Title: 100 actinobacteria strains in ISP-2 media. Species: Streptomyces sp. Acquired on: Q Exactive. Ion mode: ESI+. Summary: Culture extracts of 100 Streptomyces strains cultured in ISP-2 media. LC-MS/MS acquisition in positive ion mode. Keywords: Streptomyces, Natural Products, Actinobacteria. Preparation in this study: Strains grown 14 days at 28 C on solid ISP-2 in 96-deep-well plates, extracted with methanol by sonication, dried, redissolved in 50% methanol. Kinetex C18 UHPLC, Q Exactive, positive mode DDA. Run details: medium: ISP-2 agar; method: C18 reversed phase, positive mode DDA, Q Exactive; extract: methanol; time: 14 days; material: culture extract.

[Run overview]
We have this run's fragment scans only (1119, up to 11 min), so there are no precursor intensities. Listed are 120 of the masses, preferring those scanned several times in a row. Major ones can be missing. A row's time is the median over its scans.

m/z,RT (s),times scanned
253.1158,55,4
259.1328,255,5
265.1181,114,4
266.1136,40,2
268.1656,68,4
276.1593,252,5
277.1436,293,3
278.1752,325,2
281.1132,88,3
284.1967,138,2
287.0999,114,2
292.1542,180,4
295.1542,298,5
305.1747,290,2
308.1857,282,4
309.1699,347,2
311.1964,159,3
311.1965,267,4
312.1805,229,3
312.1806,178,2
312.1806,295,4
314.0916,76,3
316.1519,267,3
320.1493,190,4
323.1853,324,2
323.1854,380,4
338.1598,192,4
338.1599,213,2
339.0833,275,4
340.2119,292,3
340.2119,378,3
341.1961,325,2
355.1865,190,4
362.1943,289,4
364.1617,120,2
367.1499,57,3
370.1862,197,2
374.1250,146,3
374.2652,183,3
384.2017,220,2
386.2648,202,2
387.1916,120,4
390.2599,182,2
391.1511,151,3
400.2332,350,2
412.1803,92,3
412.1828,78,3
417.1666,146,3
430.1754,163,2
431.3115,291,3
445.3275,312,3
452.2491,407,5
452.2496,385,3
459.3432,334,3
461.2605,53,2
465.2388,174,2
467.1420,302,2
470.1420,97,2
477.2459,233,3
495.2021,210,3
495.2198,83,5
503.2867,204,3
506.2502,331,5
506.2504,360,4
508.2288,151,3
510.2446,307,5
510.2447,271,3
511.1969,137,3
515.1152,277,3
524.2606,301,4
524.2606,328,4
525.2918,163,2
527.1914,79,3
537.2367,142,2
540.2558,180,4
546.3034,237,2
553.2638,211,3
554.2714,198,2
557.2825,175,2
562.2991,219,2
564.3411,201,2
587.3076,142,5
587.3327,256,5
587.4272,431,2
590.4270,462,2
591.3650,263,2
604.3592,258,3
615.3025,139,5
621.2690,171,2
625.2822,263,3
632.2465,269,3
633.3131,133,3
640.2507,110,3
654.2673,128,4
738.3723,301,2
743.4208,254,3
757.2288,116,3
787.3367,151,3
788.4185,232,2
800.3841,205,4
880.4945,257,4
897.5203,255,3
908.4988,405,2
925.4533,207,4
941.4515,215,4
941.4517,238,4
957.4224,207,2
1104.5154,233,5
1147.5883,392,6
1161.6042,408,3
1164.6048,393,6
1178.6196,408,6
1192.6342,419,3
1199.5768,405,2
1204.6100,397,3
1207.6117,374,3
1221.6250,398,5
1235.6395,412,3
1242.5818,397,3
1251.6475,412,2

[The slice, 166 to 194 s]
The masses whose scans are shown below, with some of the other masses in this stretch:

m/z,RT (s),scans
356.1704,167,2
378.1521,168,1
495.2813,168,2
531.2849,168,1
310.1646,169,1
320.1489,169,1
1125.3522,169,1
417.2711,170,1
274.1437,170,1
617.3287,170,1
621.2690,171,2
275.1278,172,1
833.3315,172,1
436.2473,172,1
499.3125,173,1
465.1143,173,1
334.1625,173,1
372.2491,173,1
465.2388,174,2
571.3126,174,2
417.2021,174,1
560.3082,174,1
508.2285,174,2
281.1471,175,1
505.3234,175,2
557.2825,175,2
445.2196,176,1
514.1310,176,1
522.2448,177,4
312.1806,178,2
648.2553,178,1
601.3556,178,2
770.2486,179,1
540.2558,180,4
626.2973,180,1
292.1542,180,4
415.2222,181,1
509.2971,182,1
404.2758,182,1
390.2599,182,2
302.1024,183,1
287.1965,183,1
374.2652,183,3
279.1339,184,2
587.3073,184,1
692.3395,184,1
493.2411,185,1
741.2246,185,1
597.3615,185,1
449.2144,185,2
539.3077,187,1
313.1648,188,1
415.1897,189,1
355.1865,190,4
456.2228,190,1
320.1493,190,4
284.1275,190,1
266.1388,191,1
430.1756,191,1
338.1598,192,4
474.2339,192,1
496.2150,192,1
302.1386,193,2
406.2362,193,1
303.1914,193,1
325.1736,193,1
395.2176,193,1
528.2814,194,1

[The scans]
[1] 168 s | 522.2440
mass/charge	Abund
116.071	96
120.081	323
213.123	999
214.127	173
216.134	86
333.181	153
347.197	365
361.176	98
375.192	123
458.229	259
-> C25H36N3O9+; most likely C25H35N3O9 as [M+H]+. No structure assigned. Confidence 0.96. Class: Carboxylic acids and derivatives.
Peak assignments:
  116.071 C5H10NO2+
  120.081 C8H10N+
  213.123 C10H17N2O3+
  216.134 C9H18N3O3+
  333.181 C18H25N2O4+ loss of C7H11NO5
  347.197 C19H27N2O4+ loss of C6H9NO5
  361.176 C19H25N2O5+ loss of C6H11NO4
  375.192 C20H27N2O5+ loss of C5H9NO4
  458.229 C24H32N3O6+ loss of CH2O2 + H2O

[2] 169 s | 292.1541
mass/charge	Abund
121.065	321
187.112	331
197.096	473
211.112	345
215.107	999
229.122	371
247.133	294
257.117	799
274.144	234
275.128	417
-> Composition C16H22NO4+; not identified further. Confidence 1.00.
Peak assignments:
  121.065 C8H9O+ loss of C8H13NO3
  187.112 C13H15O+ loss of C3H7NO3
  197.096 C14H13O+
  211.112 C15H15O+
  215.107 C14H15O2+ loss of C2H7NO2
  229.122 C15H17O2+ loss of CH5NO2
  247.133 C15H19O3+ loss of CH3NO
  257.117 C16H17O3+ loss of H2O + NH3
  274.144 C16H20NO3+ loss of H2O
  275.128 C16H19O4+ loss of NH3

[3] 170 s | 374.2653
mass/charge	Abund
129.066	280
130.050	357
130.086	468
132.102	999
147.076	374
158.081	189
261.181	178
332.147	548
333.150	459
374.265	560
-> Best ion formula, uncertain: C18H36N3O5+. Confidence 0.61.
Peak assignments:
  129.066 C5H9N2O2+
  130.050 C5H8NO3+
  130.086 C6H12NO2+
  132.102 C6H14NO2+
  147.076 C5H11N2O3+
  158.081 C7H12NO3+
  261.181 C12H25N2O4+ loss of C6H11NO
  374.265 C18H36N3O5+ (precursor)

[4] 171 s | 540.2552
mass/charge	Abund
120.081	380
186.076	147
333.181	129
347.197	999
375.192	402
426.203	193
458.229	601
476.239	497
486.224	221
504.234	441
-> Best ion formula, uncertain: C25H38N3O10+. Confidence 0.53.
Peak assignments:
  120.081 C8H10N+
  186.076 C8H12NO4+
  333.181 C18H25N2O4+
  347.197 C19H27N2O4+ loss of C6H11NO6
  375.192 C20H27N2O5+ loss of C5H11NO5
  426.203 C23H28N3O5+
  458.229 C24H32N3O6+
  476.239 C24H34N3O7+ loss of CH2O2 + H2O
  486.224 C25H32N3O7+ loss of 3 H2O
  504.234 C25H34N3O8+ loss of 2 H2O

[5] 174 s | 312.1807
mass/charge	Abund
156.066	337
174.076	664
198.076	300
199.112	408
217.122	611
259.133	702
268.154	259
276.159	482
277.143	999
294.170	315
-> Composition C16H26NO5+; not identified further. Confidence 1.00.
Peak assignments:
  156.066 C7H10NO3+ loss of C9H16O2
  174.076 C7H12NO4+ loss of C9H14O
  198.076 C9H12NO4+ loss of C7H14O
  199.112 C14H15O+
  217.122 C14H17O2+
  259.133 C16H19O3+ loss of 2 H2O + NH3
  268.154 C14H22NO4+ loss of C2H4O
  276.159 C16H22NO3+ loss of 2 H2O
  277.143 C16H21O4+ loss of H2O + NH3
  294.170 C16H24NO4+ loss of H2O

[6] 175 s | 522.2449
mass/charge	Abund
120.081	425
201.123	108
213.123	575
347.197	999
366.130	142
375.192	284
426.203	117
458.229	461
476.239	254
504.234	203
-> C25H36N3O9+; most likely C25H35N3O9 as [M+H]+. No structure assigned. Confidence 0.95. Class: Carboxylic acids and derivatives.
Peak assignments:
  120.081 C8H10N+
  201.123 C9H17N2O3+
  213.123 C10H17N2O3+
  347.197 C19H27N2O4+ loss of C6H9NO5
  366.130 C16H20N3O7+ loss of C9H16O2
  375.192 C20H27N2O5+ loss of C5H9NO4
  426.203 C23H28N3O5+
  458.229 C24H32N3O6+ loss of CH2O2 + H2O
  476.239 C24H34N3O7+ loss of CH2O2
  504.234 C25H34N3O8+ loss of H2O

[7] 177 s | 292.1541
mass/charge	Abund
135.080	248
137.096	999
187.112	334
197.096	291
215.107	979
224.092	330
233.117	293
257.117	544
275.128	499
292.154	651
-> Composition C16H22NO4+; not identified further. Confidence 1.00.
Peak assignments:
  135.080 C9H11O+ loss of C7H11NO3
  137.096 C9H13O+ loss of C7H9NO3
  187.112 C13H15O+ loss of C3H7NO3
  197.096 C14H13O+
  215.107 C14H15O2+ loss of C2H7NO2
  224.092 C11H14NO4+ loss of C5H8
  233.117 C14H17O3+ loss of C2H5NO
  257.117 C16H17O3+ loss of H2O + NH3
  275.128 C16H19O4+ loss of NH3
  292.154 C16H22NO4+ (precursor)

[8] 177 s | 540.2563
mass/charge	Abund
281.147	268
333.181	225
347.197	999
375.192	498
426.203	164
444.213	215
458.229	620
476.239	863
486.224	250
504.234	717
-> Best ion formula, uncertain: C25H38N3O10+. Confidence 0.53.
Peak assignments:
  333.181 C18H25N2O4+
  347.197 C19H27N2O4+ loss of C6H11NO6
  375.192 C20H27N2O5+ loss of C5H11NO5
  426.203 C23H28N3O5+
  444.213 C23H30N3O6+
  458.229 C24H32N3O6+
  476.239 C24H34N3O7+ loss of CH2O2 + H2O
  486.224 C25H32N3O7+ loss of 3 H2O
  504.234 C25H34N3O8+ loss of 2 H2O

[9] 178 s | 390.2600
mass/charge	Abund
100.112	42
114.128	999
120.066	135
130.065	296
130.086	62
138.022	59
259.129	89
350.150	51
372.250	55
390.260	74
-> Composition C18H36N3O6+; not identified further. Another ion of the same compound would help confirm this. Confidence 0.91.
Peak assignments:
  100.112 C6H14N+
  114.128 C7H16N+
  120.066 C4H10NO3+
  130.065 C9H8N+
  130.086 C6H12NO2+
  259.129 C11H19N2O5+ loss of C7H17NO
  372.250 C18H34N3O5+ loss of H2O
  390.260 C18H36N3O6+ (precursor)

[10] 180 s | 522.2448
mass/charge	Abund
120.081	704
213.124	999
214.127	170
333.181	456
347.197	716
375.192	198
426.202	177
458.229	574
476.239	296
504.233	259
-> C25H36N3O9+; most likely C25H35N3O9 as [M+H]+. No structure assigned. Confidence 0.96. Class: Carboxylic acids and derivatives.
Peak assignments:
  120.081 C8H10N+
  213.124 C10H17N2O3+
  333.181 C18H25N2O4+ loss of C7H11NO5
  347.197 C19H27N2O4+ loss of C6H9NO5
  375.192 C20H27N2O5+ loss of C5H9NO4
  426.202 C23H28N3O5+
  458.229 C24H32N3O6+ loss of CH2O2 + H2O
  476.239 C24H34N3O7+ loss of CH2O2
  504.233 C25H34N3O8+ loss of H2O

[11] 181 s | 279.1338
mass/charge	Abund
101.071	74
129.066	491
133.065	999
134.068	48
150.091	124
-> C14H19N2O4+; most likely C14H18N2O4 as [M+H]+. No structure assigned. Confidence 0.99. Class: Carboxylic acids and derivatives.
Peak assignments:
  101.071 C4H9N2O+ loss of C10H10O3
  129.066 C5H9N2O2+ loss of C9H10O2
  133.065 C9H9O+ loss of C5H10N2O3
  150.091 C9H12NO+ loss of C5H7NO3
Possible structures for C14H18N2O4 [M+H]+ (probability):
  5-amino-2-[(3,5-dimethylbenzoyl)amino]-5-oxopentanoic acid, Cc1cc(C)cc(C(=O)NC(CCC(N)=O)C(=O)O)c1 (in silico) (0.06)
  5-amino-2-[(4-ethylbenzoyl)amino]-5-oxopentanoic acid, CCc1ccc(C(=O)NC(CCC(N)=O)C(=O)O)cc1 (in silico) (0.05)
  other (0.89)

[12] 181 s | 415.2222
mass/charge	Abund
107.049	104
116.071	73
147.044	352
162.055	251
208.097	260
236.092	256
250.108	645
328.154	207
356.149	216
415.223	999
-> Neutral losses: C3H9N to 356.149. Candidate ion formulas, none certain: C23H31N2O5+, score 0.60. Top candidate: [M+H]+ of C23H30N2O5. Under C23H31N2O5+: fragments: 356.149 C20H22NO5+, 328.154 C19H22NO4+, 250.108 C13H16NO4+, 236.092 C12H14NO4+, 208.097 C11H14NO3+, 162.055 C9H8NO2+, 147.044 C9H7O2+, 116.071 C5H10NO2+, 107.049 C7H7O+.

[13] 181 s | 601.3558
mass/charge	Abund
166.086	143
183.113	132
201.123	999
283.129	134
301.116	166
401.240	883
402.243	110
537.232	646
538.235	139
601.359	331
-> [M+H]+ of C27H48N6O9, probably deferrioxamine E, O=C1CCC(O)=NCCCCCN(O)C(=O)CCC(O)=NCCCCCN(O)C(=O)CCC(O)=NCCCCCN1O. Confidence 0.74. Class: Macrolactams.
Peak assignments:
  166.086 C9H12NO2+
  183.113 C9H15N2O2+
  201.123 C9H17N2O3+
  401.240 C18H33N4O6+
  601.359 C27H49N6O9+ (precursor)
Possible structures for C27H48N6O9 [M+H]+ (probability):
  deferrioxamine E, O=C1CCC(O)=NCCCCCN(O)C(=O)CCC(O)=NCCCCCN(O)C(=O)CCC(O)=NCCCCCN1O (0.74)
  other (0.26)

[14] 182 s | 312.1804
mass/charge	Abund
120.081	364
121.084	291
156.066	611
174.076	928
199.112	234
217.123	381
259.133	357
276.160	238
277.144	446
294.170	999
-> Composition C16H26NO5+; not identified further. Confidence 0.94.
Peak assignments:
  120.081 C8H10N+ loss of C8H16O5
  156.066 C7H10NO3+ loss of C9H16O2
  174.076 C7H12NO4+ loss of C9H14O
  199.112 C14H15O+
  217.123 C14H17O2+
  259.133 C16H19O3+ loss of 2 H2O + NH3
  276.160 C16H22NO3+ loss of 2 H2O
  277.144 C16H21O4+ loss of H2O + NH3
  294.170 C16H24NO4+ loss of H2O

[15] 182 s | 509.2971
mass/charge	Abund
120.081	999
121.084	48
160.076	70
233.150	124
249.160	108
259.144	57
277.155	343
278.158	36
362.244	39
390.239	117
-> By mass alone: 120.081 C8H10N+. Candidate ion formulas, none certain: C25H41N4O7+, score 0.12.

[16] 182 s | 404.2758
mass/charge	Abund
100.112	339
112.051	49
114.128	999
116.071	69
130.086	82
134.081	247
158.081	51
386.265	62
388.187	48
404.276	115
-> Best ion formula, uncertain: C19H38N3O6+. Confidence 0.59.
Peak assignments:
  100.112 C6H14N+
  112.051 C4H6N3O+
  114.128 C7H16N+
  116.071 C5H10NO2+
  130.086 C6H12NO2+
  134.081 C5H12NO3+
  158.081 C7H12NO3+
  386.265 C19H36N3O5+ loss of H2O
  404.276 C19H38N3O6+ (precursor)

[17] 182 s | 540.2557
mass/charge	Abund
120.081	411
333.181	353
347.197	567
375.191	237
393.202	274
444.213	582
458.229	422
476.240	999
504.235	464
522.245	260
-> Best ion formula, uncertain: C25H38N3O10+. Confidence 0.53.
Peak assignments:
  120.081 C8H10N+
  333.181 C18H25N2O4+
  347.197 C19H27N2O4+ loss of C6H11NO6
  375.191 C20H27N2O5+ loss of C5H11NO5
  393.202 C20H29N2O6+ loss of C5H9NO4
  444.213 C23H30N3O6+
  458.229 C24H32N3O6+
  476.240 C24H34N3O7+ loss of CH2O2 + H2O
  504.235 C25H34N3O8+ loss of 2 H2O
  522.245 C25H36N3O9+ loss of H2O

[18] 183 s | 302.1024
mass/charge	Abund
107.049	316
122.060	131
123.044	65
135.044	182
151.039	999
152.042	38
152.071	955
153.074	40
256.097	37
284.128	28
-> C16H16NO5+; most likely C16H15NO5 as [M+H]+. No structure assigned. Confidence 0.99. Class: Carboxylic acids and derivatives.
Peak assignments:
  107.049 C7H7O+ loss of C9H9NO4
  122.060 C7H8NO+ loss of C9H8O4
  123.044 C7H7O2+ loss of C9H9NO3
  135.044 C8H7O2+ loss of C8H9NO3
  151.039 C8H7O3+ loss of C8H9NO2
  152.071 C8H10NO2+ loss of C8H6O3
Possible structures for C16H15NO5 [M+H]+ (probability):
  O=C(Cc1ccc(O)cc1)NC(C(=O)O)c1ccc(O)cc1 (in silico) (0.19)
  other (0.81)

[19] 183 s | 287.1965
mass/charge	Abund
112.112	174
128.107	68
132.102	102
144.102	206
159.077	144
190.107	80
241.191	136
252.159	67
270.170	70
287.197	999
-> Best ion formula, uncertain: C14H27N2O4+. Confidence 0.85.
Peak assignments:
  112.112 C7H14N+ loss of C7H13NO4
  128.107 C7H14NO+ loss of C7H13NO3
  132.102 C6H14NO2+ loss of C8H13NO2
  144.102 C7H14NO2+ loss of C7H13NO2
  159.077 C6H11N2O3+ loss of C8H16O
  190.107 C8H16NO4+ loss of C6H11N
  241.191 C13H25N2O2+ loss of CH2O2
  252.159 C14H22NO3+ loss of H2O + NH3
  270.170 C14H24NO4+ loss of NH3
  287.197 C14H27N2O4+ (precursor)

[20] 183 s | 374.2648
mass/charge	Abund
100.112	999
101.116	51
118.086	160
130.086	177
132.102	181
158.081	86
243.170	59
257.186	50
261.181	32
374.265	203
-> By mass alone: 158.081 C7H12NO3+, 132.102 C6H14NO2+, 130.086 C6H12NO2+, 118.086 C5H12NO2+, 100.112 C6H14N+. Candidate ion formulas, none certain: C18H36N3O5+, score 0.30.

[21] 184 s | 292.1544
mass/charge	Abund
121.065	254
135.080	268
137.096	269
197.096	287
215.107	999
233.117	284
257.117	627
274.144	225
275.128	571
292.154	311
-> Composition C16H22NO4+; not identified further. Confidence 1.00.
Peak assignments:
  121.065 C8H9O+ loss of C8H13NO3
  135.080 C9H11O+ loss of C7H11NO3
  137.096 C9H13O+ loss of C7H9NO3
  197.096 C14H13O+
  215.107 C14H15O2+ loss of C2H7NO2
  233.117 C14H17O3+ loss of C2H5NO
  257.117 C16H17O3+ loss of H2O + NH3
  274.144 C16H20NO3+ loss of H2O
  275.128 C16H19O4+ loss of NH3
  292.154 C16H22NO4+ (precursor)

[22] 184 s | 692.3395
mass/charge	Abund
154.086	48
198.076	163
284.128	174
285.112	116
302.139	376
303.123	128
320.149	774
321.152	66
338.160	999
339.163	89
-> Composition C34H50N3O12+; not identified further. Another ion of the same compound would help confirm this. Confidence 0.92.
Peak assignments:
  154.086 C8H12NO2+
  198.076 C9H12NO4+
  284.128 C17H18NO3+
  285.112 C17H17O4+
  302.139 C17H20NO4+
  303.123 C17H19O5+
  320.149 C17H22NO5+
  338.160 C17H24NO6+

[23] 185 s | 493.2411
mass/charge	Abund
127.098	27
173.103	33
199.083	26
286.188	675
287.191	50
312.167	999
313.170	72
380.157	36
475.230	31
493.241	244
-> Unassigned.

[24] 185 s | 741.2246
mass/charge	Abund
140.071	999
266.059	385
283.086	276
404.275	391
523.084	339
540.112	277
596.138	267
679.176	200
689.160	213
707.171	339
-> Not annotated.

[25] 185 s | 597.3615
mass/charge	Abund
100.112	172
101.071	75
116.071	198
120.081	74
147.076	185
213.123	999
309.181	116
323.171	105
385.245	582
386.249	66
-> Best ion formula, uncertain: C28H49N6O8+. Confidence 0.53.
Peak assignments:
  100.112 C6H14N+
  101.071 C4H9N2O+
  116.071 C5H10NO2+
  120.081 C8H10N+
  147.076 C5H11N2O3+
  213.123 C10H17N2O3+
  385.245 C18H33N4O5+

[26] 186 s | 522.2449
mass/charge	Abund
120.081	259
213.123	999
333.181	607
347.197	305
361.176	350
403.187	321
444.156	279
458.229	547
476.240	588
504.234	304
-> C25H36N3O9+; most likely C25H35N3O9 as [M+H]+. No structure assigned. Confidence 0.93. Class: Carboxylic acids and derivatives.
Peak assignments:
  120.081 C8H10N+
  213.123 C10H17N2O3+
  333.181 C18H25N2O4+ loss of C7H11NO5
  347.197 C19H27N2O4+ loss of C6H9NO5
  361.176 C19H25N2O5+ loss of C6H11NO4
  403.187 C21H27N2O6+ loss of C4H9NO3
  458.229 C24H32N3O6+ loss of CH2O2 + H2O
  476.240 C24H34N3O7+ loss of CH2O2
  504.234 C25H34N3O8+ loss of H2O

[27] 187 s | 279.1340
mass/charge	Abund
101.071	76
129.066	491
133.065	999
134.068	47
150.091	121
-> C14H19N2O4+; most likely C14H18N2O4 as [M+H]+. No structure assigned. Confidence 0.99. Class: Carboxylic acids and derivatives.
Peak assignments:
  101.071 C4H9N2O+ loss of C10H10O3
  129.066 C5H9N2O2+ loss of C9H10O2
  133.065 C9H9O+ loss of C5H10N2O3
  150.091 C9H12NO+ loss of C5H7NO3
Possible structures for C14H18N2O4 [M+H]+ (probability):
  5-amino-2-[(3,5-dimethylbenzoyl)amino]-5-oxopentanoic acid, Cc1cc(C)cc(C(=O)NC(CCC(N)=O)C(=O)O)c1 (in silico) (0.06)
  5-amino-2-[(4-ethylbenzoyl)amino]-5-oxopentanoic acid, CCc1ccc(C(=O)NC(CCC(N)=O)C(=O)O)cc1 (in silico) (0.05)
  other (0.89)

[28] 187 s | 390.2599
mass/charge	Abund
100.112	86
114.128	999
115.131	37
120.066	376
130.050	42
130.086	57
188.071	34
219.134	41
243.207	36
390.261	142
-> Best ion formula, uncertain: C18H36N3O6+. Another ion of the same compound would help confirm this. Confidence 0.59.
Peak assignments:
  100.112 C6H14N+
  114.128 C7H16N+
  120.066 C4H10NO3+
  130.050 C5H8NO3+
  130.086 C6H12NO2+
  219.134 C9H19N2O4+ loss of C9H17NO2
  390.261 C18H36N3O6+ (precursor)

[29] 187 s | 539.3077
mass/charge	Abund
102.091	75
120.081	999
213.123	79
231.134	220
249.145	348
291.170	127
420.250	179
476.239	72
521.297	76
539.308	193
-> Best ion formula, uncertain: C26H43N4O8+. Confidence 0.81.
Peak assignments:
  102.091 C5H12NO+
  120.081 C8H10N+
  213.123 C10H17N2O3+
  231.134 C10H19N2O4+
  249.145 C10H21N2O5+
  291.170 C16H23N2O3+
  420.250 C22H34N3O5+ loss of C4H9NO3
  476.239 C24H34N3O7+
  521.297 C26H41N4O7+ loss of H2O
  539.308 C26H43N4O8+ (precursor)

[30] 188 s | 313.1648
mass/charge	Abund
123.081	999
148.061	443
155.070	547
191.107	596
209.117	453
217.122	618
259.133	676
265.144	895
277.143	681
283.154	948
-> Composition C16H25O6+; not identified further. Confidence 0.95.
Peak assignments:
  123.081 C8H11O+ loss of C8H14O5
  155.070 C8H11O3+ loss of C8H14O3
  191.107 C12H15O2+ loss of C4H10O4
  209.117 C12H17O3+ loss of C4H8O3
  217.122 C14H17O2+
  259.133 C16H19O3+ loss of 3 H2O
  265.144 C15H21O4+ loss of CH4O2
  277.143 C16H21O4+ loss of 2 H2O
  283.154 C15H23O5+ loss of CH2O

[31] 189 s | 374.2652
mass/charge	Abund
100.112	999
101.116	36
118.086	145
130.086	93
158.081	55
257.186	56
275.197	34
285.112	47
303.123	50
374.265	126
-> By mass alone: 158.081 C7H12NO3+, 130.086 C6H12NO2+, 118.086 C5H12NO2+, 100.112 C6H14N+. Candidate ion formulas, none certain: C18H36N3O5+, score 0.23.

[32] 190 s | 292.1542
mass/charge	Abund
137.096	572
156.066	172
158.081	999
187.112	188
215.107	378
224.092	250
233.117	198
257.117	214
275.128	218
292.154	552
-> Composition C16H22NO4+; not identified further. Confidence 1.00.
Peak assignments:
  137.096 C9H13O+ loss of C7H9NO3
  156.066 C7H10NO3+ loss of C9H12O
  158.081 C7H12NO3+ loss of C9H10O
  187.112 C13H15O+ loss of C3H7NO3
  215.107 C14H15O2+ loss of C2H7NO2
  224.092 C11H14NO4+ loss of C5H8
  233.117 C14H17O3+ loss of C2H5NO
  257.117 C16H17O3+ loss of H2O + NH3
  275.128 C16H19O4+ loss of NH3
  292.154 C16H22NO4+ (precursor)

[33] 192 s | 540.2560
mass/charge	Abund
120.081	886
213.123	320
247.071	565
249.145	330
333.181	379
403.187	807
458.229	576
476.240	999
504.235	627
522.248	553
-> Neutral losses: 2 H2O to 504.235, CH2O2 + H2O to 476.240. Candidate ion formulas, none certain: C25H38N3O10+, score 0.56; C26H42N3O5S2+, score 0.31. Top candidate: [M+H]+ of C25H37N3O10. Under C25H38N3O10+: fragments: 504.235 C25H34N3O8+, 476.240 C24H34N3O7+, 458.229 C24H32N3O6+, 403.187 C21H27N2O6+, 333.181 C18H25N2O4+, 249.145 C10H21N2O5+, 247.071 C12H11N2O4+, 213.123 C10H17N2O3+, 120.081 C8H10N+.

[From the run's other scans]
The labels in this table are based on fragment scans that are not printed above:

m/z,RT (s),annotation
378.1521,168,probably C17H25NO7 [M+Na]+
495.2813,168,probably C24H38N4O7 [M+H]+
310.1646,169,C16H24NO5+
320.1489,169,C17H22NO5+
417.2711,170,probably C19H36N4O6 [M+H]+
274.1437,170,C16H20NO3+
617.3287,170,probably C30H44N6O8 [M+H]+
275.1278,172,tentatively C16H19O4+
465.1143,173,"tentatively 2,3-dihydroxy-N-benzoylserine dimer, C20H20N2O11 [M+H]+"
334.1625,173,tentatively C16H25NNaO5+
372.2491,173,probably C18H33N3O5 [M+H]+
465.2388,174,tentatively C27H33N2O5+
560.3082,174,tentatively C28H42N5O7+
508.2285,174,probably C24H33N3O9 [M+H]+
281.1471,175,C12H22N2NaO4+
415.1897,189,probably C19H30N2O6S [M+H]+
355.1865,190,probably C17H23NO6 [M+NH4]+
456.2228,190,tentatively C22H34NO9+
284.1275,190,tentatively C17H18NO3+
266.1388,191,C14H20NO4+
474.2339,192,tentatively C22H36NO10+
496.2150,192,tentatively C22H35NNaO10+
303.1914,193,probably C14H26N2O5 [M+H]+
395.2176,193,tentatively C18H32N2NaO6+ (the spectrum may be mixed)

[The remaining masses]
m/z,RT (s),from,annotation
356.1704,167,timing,probably [M+H]+ of the molecule that gives 378.1521 (C17H25NO7)
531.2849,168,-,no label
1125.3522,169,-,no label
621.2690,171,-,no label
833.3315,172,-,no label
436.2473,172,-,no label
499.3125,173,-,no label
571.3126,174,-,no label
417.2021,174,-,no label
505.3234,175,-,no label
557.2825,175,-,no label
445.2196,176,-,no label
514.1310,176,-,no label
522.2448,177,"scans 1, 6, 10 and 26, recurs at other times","probably C25H35N3O9 [M+H]+ (perhaps background, or a peak's tail)"
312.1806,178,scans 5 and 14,C16H26NO5+
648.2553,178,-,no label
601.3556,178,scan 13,"likely deferrioxamine E, C27H48N6O9 [M+H]+"
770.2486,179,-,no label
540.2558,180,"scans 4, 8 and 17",tentatively C25H38N3O10+
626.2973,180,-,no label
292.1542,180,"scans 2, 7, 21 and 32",C16H22NO4+
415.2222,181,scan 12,no label
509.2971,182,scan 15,no label
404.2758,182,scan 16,tentatively C19H38N3O6+
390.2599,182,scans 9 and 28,probably C18H36N3O6+
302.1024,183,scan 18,probably C16H15NO5 [M+H]+
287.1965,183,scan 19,tentatively C14H27N2O4+
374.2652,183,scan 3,tentatively C18H36N3O5+
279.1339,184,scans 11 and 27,probably C14H18N2O4 [M+H]+
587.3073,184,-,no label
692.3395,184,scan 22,probably C34H50N3O12+
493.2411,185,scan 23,no label
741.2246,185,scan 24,no label
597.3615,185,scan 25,tentatively C28H49N6O8+
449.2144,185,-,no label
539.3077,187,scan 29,tentatively C26H43N4O8+
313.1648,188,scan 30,C16H25O6+
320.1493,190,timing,probably [M+H-H2O]+ of the molecule that gives 355.1865 (C17H23NO6)
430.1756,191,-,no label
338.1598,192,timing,probably [M+H]+ of the molecule that gives 355.1865 (C17H23NO6)
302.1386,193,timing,probably [M+H-2H2O]+ of the molecule that gives 355.1865 (C17H23NO6)
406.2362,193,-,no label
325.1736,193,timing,probably [M+Na]+ of the molecule that gives 303.1914 (C14H26N2O5)
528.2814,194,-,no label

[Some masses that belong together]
- At 168 s, 2 masses probably come from one molecule, C17H25NO7: 378.1521 [M+Na]+ and 356.1704 [M+H]+.
- At 190 s, 4 masses probably come from one molecule, C17H23NO6: 355.1865 [M+NH4]+, 338.1598 [M+H]+, 320.1493 [M+H-H2O]+ and 302.1386 [M+H-2H2O]+.
- At 193 s, 2 masses probably come from one molecule, C14H26N2O5: 303.1914 [M+H]+ and 325.1736 [M+Na]+.